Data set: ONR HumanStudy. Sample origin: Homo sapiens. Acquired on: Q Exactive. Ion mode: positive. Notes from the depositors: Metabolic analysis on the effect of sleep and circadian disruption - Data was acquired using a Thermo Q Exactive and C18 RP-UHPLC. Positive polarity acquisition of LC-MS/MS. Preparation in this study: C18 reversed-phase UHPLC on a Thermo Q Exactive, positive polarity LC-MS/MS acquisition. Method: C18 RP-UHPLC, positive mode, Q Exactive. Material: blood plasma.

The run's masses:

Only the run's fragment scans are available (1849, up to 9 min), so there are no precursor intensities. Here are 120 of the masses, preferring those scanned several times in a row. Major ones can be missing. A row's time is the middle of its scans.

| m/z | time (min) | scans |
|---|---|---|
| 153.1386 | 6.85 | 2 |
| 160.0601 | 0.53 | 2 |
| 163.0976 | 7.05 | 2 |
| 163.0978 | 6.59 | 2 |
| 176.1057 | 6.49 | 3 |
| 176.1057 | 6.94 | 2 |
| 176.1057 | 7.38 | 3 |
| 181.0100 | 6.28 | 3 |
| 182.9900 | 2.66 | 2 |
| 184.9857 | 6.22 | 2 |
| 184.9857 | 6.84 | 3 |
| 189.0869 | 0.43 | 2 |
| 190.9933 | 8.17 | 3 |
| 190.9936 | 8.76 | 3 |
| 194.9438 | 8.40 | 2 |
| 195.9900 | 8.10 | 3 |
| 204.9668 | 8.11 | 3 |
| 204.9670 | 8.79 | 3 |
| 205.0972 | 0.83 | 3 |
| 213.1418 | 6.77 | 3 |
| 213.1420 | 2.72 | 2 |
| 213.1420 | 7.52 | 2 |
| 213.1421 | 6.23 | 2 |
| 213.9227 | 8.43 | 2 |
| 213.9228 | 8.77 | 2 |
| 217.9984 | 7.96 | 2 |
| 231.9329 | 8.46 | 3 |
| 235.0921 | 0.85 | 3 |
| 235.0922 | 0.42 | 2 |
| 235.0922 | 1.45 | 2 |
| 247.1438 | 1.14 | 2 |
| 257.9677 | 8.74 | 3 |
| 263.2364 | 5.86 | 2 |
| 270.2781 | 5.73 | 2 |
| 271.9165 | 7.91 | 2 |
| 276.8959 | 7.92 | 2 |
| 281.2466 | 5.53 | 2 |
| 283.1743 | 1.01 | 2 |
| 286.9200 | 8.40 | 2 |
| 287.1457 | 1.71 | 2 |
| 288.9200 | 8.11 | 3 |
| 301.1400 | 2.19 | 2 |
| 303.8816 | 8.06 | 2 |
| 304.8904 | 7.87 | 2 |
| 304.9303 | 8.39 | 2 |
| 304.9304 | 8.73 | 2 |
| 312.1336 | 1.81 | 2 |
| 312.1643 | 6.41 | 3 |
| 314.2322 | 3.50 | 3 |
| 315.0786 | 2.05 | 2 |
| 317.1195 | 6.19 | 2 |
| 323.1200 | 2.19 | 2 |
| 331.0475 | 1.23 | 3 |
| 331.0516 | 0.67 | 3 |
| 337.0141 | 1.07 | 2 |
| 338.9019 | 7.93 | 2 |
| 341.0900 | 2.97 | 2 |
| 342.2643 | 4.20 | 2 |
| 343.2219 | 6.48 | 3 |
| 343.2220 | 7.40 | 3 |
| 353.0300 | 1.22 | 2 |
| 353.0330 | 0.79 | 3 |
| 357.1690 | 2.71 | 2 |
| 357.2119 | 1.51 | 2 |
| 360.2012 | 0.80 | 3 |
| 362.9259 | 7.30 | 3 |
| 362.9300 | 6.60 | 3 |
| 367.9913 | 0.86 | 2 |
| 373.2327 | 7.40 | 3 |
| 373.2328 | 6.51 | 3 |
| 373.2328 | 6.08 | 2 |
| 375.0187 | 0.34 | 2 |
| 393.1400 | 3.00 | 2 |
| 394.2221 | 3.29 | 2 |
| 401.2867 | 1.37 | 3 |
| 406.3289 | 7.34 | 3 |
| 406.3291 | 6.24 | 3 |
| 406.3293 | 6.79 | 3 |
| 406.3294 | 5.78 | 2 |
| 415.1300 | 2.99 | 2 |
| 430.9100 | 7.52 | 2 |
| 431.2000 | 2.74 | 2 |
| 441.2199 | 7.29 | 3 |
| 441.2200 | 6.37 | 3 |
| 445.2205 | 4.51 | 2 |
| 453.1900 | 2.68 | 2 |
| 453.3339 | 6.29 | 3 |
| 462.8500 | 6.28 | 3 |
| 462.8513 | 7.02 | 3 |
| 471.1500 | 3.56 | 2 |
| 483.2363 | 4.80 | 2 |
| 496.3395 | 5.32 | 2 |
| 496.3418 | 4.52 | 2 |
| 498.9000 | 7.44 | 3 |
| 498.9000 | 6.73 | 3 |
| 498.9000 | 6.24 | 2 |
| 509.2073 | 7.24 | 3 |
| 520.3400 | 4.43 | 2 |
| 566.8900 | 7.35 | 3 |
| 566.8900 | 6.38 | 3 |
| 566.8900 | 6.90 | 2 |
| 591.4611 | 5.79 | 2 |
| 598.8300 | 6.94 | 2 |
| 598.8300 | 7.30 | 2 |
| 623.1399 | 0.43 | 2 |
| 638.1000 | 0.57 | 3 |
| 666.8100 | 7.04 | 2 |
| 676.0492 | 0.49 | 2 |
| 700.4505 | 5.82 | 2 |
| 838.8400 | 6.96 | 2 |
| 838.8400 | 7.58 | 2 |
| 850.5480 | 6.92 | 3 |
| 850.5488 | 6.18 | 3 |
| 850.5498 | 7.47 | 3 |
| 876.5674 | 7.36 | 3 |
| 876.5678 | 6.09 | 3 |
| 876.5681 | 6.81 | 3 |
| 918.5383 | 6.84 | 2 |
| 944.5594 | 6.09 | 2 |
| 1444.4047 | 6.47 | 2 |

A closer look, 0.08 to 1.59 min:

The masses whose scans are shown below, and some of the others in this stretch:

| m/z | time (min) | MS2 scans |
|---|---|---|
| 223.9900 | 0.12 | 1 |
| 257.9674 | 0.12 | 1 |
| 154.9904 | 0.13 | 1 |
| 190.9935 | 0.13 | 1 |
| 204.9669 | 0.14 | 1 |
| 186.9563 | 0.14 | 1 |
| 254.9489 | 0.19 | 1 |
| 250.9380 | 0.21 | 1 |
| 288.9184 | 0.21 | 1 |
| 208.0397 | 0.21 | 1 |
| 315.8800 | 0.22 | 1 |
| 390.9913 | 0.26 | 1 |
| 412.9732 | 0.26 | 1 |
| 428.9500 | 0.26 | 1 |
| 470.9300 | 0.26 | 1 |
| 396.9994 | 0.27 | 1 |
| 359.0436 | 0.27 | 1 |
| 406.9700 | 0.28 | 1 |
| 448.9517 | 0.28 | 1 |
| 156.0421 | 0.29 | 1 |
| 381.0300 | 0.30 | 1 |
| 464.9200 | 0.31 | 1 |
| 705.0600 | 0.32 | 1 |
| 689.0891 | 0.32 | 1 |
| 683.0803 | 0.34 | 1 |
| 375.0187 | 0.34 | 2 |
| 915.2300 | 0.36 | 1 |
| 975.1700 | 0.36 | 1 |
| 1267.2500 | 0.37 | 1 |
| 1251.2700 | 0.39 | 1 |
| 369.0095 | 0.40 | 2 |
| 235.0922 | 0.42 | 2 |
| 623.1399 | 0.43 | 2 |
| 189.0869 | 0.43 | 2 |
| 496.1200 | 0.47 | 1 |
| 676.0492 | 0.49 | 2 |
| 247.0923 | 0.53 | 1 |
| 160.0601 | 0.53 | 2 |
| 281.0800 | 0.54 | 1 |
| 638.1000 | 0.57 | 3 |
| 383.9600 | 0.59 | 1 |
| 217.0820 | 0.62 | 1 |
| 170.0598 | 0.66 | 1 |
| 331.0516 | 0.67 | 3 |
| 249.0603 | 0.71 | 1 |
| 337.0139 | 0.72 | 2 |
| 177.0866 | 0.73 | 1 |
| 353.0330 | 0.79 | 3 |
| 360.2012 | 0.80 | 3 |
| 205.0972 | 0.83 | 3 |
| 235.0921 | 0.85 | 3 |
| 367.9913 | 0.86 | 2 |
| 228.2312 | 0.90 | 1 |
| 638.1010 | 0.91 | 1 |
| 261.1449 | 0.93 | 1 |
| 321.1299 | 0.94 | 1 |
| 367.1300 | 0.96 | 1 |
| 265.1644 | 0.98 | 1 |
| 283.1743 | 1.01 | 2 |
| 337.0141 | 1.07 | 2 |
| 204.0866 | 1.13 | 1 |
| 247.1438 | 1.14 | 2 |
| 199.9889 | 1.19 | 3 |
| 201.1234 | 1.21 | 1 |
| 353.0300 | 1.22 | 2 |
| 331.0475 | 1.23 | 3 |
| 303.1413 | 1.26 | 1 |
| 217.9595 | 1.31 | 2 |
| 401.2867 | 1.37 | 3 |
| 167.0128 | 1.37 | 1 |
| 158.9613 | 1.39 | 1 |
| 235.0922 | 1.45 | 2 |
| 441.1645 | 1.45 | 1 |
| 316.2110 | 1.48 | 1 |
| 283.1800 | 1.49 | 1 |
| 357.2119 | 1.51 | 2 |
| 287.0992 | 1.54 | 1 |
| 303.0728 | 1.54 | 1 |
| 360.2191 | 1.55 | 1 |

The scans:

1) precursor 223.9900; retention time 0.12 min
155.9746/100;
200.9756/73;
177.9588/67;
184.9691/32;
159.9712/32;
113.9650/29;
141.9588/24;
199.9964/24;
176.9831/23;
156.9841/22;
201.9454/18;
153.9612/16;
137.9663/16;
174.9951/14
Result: Likely inorganic or metal-containing ion.

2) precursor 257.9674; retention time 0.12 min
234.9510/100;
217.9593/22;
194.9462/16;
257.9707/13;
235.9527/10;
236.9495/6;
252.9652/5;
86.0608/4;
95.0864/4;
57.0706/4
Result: Likely inorganic or metal-containing ion.

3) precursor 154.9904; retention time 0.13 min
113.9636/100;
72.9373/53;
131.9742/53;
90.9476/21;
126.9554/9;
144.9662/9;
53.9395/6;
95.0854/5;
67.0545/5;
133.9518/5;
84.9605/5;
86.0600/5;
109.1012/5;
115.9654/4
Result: Likely inorganic or metal-containing ion.

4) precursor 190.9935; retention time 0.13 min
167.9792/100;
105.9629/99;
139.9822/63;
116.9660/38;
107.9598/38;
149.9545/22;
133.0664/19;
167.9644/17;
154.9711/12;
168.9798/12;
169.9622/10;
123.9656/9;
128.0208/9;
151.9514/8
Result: Likely inorganic or metal-containing ion.

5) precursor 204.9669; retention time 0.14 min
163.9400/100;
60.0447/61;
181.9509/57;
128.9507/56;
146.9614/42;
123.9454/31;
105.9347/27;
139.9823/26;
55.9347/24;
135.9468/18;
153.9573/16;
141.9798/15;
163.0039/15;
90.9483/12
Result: Likely inorganic or metal-containing ion.

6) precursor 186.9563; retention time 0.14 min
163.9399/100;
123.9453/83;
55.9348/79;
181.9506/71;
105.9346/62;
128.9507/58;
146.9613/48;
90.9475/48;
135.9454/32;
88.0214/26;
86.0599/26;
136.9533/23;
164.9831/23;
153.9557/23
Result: Likely inorganic or metal-containing ion.

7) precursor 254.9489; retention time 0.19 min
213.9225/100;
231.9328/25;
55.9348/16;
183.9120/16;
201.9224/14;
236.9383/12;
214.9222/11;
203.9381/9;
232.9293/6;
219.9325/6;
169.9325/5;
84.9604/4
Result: Likely inorganic or metal-containing ion.

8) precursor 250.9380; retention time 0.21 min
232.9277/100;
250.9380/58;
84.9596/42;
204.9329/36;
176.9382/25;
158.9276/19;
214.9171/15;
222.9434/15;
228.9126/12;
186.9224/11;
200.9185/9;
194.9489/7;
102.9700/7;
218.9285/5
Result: Likely inorganic or metal-containing ion.

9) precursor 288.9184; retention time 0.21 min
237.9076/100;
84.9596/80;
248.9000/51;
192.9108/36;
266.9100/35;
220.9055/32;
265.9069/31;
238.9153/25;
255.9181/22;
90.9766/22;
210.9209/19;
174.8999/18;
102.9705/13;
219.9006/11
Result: Likely inorganic or metal-containing ion.

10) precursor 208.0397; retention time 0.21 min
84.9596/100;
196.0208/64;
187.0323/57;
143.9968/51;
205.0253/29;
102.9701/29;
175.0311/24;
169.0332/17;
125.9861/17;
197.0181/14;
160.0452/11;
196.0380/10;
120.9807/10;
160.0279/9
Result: Reads as calcium adduct ion (CaC7H10N3O2+).

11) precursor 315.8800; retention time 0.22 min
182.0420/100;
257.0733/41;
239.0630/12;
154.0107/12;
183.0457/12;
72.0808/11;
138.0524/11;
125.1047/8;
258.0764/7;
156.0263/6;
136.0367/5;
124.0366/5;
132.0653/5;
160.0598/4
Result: Likely inorganic or metal-containing ion. A better scan would help confirm this.

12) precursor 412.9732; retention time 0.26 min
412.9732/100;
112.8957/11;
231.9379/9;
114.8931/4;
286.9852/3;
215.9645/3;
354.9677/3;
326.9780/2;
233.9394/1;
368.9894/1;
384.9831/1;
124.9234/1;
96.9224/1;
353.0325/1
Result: Likely inorganic or metal-containing ion.

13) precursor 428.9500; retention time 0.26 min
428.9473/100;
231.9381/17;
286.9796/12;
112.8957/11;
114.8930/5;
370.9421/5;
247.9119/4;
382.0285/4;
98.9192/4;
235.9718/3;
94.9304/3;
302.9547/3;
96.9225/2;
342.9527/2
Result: Likely inorganic or metal-containing ion.

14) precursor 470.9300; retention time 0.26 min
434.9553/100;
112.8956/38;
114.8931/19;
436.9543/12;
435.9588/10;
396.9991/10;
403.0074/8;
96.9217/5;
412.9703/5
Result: Likely inorganic or metal-containing ion.

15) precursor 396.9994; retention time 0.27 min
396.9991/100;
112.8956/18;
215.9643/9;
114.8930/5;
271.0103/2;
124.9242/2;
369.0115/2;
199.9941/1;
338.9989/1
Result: Likely inorganic or metal-containing ion.

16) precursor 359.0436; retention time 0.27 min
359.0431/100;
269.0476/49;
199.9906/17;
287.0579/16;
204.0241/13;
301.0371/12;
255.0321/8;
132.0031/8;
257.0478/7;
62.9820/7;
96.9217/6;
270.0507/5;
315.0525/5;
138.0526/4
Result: Formula candidates: C15H11N4O5S+ 0.32. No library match.

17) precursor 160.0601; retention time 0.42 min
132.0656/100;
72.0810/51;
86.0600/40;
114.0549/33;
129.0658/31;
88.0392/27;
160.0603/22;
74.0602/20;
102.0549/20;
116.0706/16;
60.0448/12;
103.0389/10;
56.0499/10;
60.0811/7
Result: Assigned product ions: 132.0656 C5H10NO3+, 72.0810 C4H10N+. Ion formula probably C6H10NO4+.

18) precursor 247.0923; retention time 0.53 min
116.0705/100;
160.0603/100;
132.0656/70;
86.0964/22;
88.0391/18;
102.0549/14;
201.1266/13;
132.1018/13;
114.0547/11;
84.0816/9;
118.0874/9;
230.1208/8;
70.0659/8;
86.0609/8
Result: The ion is C9H15N2O6+.
Possible structures (probability):
  0.08 O=C(O)CN(CO)CCN(CC(=O)O)CC(=O)O as [M+H-H2O]+
  0.04 C=[N+](CCN(CC(=O)O)CC(=O)O)CC(=O)O as [M]+
  0.88 other

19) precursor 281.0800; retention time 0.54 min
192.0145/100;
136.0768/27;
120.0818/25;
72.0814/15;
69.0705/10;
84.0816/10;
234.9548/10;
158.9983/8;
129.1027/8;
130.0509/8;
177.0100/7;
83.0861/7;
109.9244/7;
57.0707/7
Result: Low-mass fragments fit 136.0768 C8H10NO+, 120.0818 C8H10N+, 84.0816 C5H10N+, 72.0814 C4H10N+, 69.0705 C5H9+. Commonly read as 136.0768 (tyrosine immonium), 120.0818 (phenylalanine immonium), though other structures fit. No confident formula. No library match.

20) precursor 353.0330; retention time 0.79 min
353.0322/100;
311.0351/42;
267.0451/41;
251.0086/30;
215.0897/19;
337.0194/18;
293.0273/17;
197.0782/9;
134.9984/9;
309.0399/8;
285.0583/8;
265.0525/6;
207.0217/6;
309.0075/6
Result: No confident formula. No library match.

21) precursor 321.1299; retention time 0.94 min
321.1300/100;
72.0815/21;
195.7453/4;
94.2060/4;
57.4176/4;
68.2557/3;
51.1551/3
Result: Ion formula probably C12H26KO7+. This ion alone may not settle the call.

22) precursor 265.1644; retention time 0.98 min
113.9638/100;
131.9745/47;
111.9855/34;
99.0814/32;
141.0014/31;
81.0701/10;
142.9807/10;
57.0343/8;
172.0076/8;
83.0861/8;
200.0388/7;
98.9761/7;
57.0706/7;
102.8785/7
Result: The ion is C12H25O6+. This ion alone may not settle the call. Some main peaks are unassigned, so the spectrum may be mixed.

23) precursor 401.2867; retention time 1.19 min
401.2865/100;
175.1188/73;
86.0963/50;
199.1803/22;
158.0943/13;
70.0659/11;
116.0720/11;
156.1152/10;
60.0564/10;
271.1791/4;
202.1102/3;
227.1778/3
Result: Assigned ions: 199.1803 C11H23N2O+, 175.1188 C6H15N4O2+, 86.0963 C5H12N+, 70.0659 C4H8N+. [M+H]+ of C18H36N6O4: isoleucylleucylarginine, CCC(C)C(N)C(=O)NC(CC(C)C)C(=O)NC(CCCN=C(N)N)C(=O)O, or an isomer much like it.

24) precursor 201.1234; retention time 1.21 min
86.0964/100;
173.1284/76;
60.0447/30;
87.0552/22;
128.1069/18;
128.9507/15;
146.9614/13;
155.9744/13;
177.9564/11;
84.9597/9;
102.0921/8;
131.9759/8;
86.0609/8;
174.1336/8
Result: Losses from the precursor: CO to 173.1284. Assigned ions: 173.1284 C8H17N2O2+, 86.0964 C5H12N+. Ion C9H17N2O3+, likely [M+H]+ of C9H16N2O3; structure open.

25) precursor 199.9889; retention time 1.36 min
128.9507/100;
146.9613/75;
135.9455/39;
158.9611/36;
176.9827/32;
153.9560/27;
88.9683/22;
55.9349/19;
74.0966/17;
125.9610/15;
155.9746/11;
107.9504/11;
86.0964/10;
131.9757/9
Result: Likely inorganic or metal-containing ion.

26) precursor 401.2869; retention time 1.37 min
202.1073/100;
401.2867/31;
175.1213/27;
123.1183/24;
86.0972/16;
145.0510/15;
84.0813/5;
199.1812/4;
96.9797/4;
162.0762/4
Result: Ion C18H37N6O4+, likely [M+H]+ of C18H36N6O4; structure open. A better scan would help confirm this.
Possible structures for C18H36N6O4 [M+H]+ (probability):
  0.13 CCCCC(NC(=O)C(N)C(C)CC)C(=O)NC(CCCN=C(N)N)C(=O)O
  0.09 IIR, CCC(C)C(N)C(=O)NC(C(=O)NC(CCCN=C(N)N)C(=O)O)C(C)CC
  0.09 leucylleucylarginine, CC(C)CC(N)C(=O)NC(CC(C)C)C(=O)NC(CCCN=C(N)N)C(=O)O
  0.07 CC(C)CC(NC(=O)C(N)C(C)(C)C)C(=O)NC(CCCN=C(N)N)C(=O)O
  0.62 other

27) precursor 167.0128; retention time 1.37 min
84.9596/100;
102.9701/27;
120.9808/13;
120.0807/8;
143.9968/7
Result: Likely inorganic or metal-containing ion.

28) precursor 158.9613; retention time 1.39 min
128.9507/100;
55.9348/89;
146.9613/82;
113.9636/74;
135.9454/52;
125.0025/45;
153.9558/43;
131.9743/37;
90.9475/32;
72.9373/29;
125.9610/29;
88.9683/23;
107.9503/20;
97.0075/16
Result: Likely salt cluster ion.

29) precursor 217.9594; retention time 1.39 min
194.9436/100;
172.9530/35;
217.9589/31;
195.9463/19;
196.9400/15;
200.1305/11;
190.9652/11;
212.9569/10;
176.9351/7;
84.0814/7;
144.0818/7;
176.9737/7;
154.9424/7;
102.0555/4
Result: Likely inorganic or metal-containing ion.

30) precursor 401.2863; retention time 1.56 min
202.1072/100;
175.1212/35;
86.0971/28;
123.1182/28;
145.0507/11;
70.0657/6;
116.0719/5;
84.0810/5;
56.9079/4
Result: Low-mass fragments fit 116.0719 C5H10NO2+, 86.0971 C5H12N+, 70.0657 C4H8N+. Commonly read as 86.0971 (leucine or isoleucine immonium), though other structures fit. No confident formula. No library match.

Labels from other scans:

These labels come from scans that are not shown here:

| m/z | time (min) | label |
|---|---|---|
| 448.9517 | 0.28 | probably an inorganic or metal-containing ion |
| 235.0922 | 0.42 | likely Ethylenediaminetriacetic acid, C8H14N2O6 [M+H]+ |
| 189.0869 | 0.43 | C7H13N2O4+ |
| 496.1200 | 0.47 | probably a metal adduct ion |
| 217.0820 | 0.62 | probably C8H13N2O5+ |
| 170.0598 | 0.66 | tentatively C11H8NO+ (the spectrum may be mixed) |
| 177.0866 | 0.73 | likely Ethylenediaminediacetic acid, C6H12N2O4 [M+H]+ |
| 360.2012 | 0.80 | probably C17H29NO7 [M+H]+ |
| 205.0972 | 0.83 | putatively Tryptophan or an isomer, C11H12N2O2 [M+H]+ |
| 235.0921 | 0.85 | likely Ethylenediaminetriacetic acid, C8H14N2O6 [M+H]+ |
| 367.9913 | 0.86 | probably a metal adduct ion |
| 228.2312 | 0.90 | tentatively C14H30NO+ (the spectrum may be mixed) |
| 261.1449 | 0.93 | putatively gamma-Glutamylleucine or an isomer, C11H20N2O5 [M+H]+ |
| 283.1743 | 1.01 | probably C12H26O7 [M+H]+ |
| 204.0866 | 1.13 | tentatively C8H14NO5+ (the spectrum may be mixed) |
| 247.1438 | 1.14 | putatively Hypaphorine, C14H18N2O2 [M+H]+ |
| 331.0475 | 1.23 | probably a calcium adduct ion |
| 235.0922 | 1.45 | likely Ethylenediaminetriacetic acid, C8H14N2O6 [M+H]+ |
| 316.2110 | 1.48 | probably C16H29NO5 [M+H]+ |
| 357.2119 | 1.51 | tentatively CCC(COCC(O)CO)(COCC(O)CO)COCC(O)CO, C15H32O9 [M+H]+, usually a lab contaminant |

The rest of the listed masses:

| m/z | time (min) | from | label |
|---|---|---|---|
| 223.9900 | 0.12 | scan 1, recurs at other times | probably an inorganic or metal-containing ion (perhaps background, or a peak's tail) |
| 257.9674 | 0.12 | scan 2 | probably an inorganic or metal-containing ion |
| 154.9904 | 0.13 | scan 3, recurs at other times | probably an inorganic or metal-containing ion (perhaps background, or a peak's tail) |
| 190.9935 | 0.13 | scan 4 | probably an inorganic or metal-containing ion |
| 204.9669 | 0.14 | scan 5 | probably an inorganic or metal-containing ion |
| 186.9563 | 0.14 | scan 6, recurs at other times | probably an inorganic or metal-containing ion (perhaps background, or a peak's tail) |
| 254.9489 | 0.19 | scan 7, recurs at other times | probably an inorganic or metal-containing ion (perhaps background, or a peak's tail) |
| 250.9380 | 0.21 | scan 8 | probably an inorganic or metal-containing ion |
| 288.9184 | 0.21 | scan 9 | probably an inorganic or metal-containing ion |
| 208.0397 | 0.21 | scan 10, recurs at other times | probably a calcium adduct ion (perhaps background, or a peak's tail) |
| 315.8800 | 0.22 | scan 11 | probably an inorganic or metal-containing ion |
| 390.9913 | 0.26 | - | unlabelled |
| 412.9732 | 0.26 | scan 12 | probably an inorganic or metal-containing ion |
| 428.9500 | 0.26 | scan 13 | probably an inorganic or metal-containing ion |
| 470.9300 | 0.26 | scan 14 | probably an inorganic or metal-containing ion |
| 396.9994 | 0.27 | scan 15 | probably an inorganic or metal-containing ion |
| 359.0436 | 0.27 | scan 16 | unlabelled |
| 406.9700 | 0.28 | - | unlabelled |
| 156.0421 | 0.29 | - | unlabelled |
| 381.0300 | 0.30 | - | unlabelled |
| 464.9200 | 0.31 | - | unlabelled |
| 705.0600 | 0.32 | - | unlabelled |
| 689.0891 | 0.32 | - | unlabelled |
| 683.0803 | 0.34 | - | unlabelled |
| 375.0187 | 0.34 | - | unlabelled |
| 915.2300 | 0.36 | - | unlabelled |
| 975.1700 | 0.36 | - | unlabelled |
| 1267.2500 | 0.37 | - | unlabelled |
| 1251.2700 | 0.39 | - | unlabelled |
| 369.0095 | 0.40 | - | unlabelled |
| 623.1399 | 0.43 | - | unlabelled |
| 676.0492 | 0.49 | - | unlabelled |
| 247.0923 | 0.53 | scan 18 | C9H15N2O6+ |
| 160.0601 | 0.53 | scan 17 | tentatively C6H10NO4+ |
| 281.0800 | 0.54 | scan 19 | unlabelled |
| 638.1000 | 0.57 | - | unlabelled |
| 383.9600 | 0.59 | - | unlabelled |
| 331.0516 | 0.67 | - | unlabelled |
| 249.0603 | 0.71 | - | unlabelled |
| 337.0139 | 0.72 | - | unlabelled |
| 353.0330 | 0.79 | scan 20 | unlabelled |
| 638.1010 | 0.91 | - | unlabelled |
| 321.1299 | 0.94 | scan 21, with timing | probably [M+K]+ of the molecule that gives 283.1743 (C12H26O7) |
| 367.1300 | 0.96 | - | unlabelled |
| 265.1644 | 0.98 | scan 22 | probably C12H25O6+ (the spectrum may be mixed) |
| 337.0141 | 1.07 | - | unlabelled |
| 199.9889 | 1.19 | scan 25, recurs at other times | probably an inorganic or metal-containing ion (perhaps background, or a peak's tail) |
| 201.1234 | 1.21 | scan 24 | probably C9H16N2O3 [M+H]+ |
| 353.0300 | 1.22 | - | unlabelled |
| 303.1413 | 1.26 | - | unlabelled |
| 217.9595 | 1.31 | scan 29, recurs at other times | probably an inorganic or metal-containing ion (perhaps background, or a peak's tail) |
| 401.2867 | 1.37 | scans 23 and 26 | isoleucylleucylarginine or an isomer, C18H36N6O4 [M+H]+ |
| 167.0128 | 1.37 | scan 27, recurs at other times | probably an inorganic or metal-containing ion (perhaps background, or a peak's tail) |
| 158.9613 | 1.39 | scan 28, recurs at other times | probably a salt cluster ion (perhaps background, or a peak's tail) |
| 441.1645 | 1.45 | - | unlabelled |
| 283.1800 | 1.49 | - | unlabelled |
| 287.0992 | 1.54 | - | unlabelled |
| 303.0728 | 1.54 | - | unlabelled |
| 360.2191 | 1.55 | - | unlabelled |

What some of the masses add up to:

- At 1.01 min, 2 masses probably come from one molecule, C12H26O7: 283.1743 [M+H]+ and 321.1299 [M+K]+.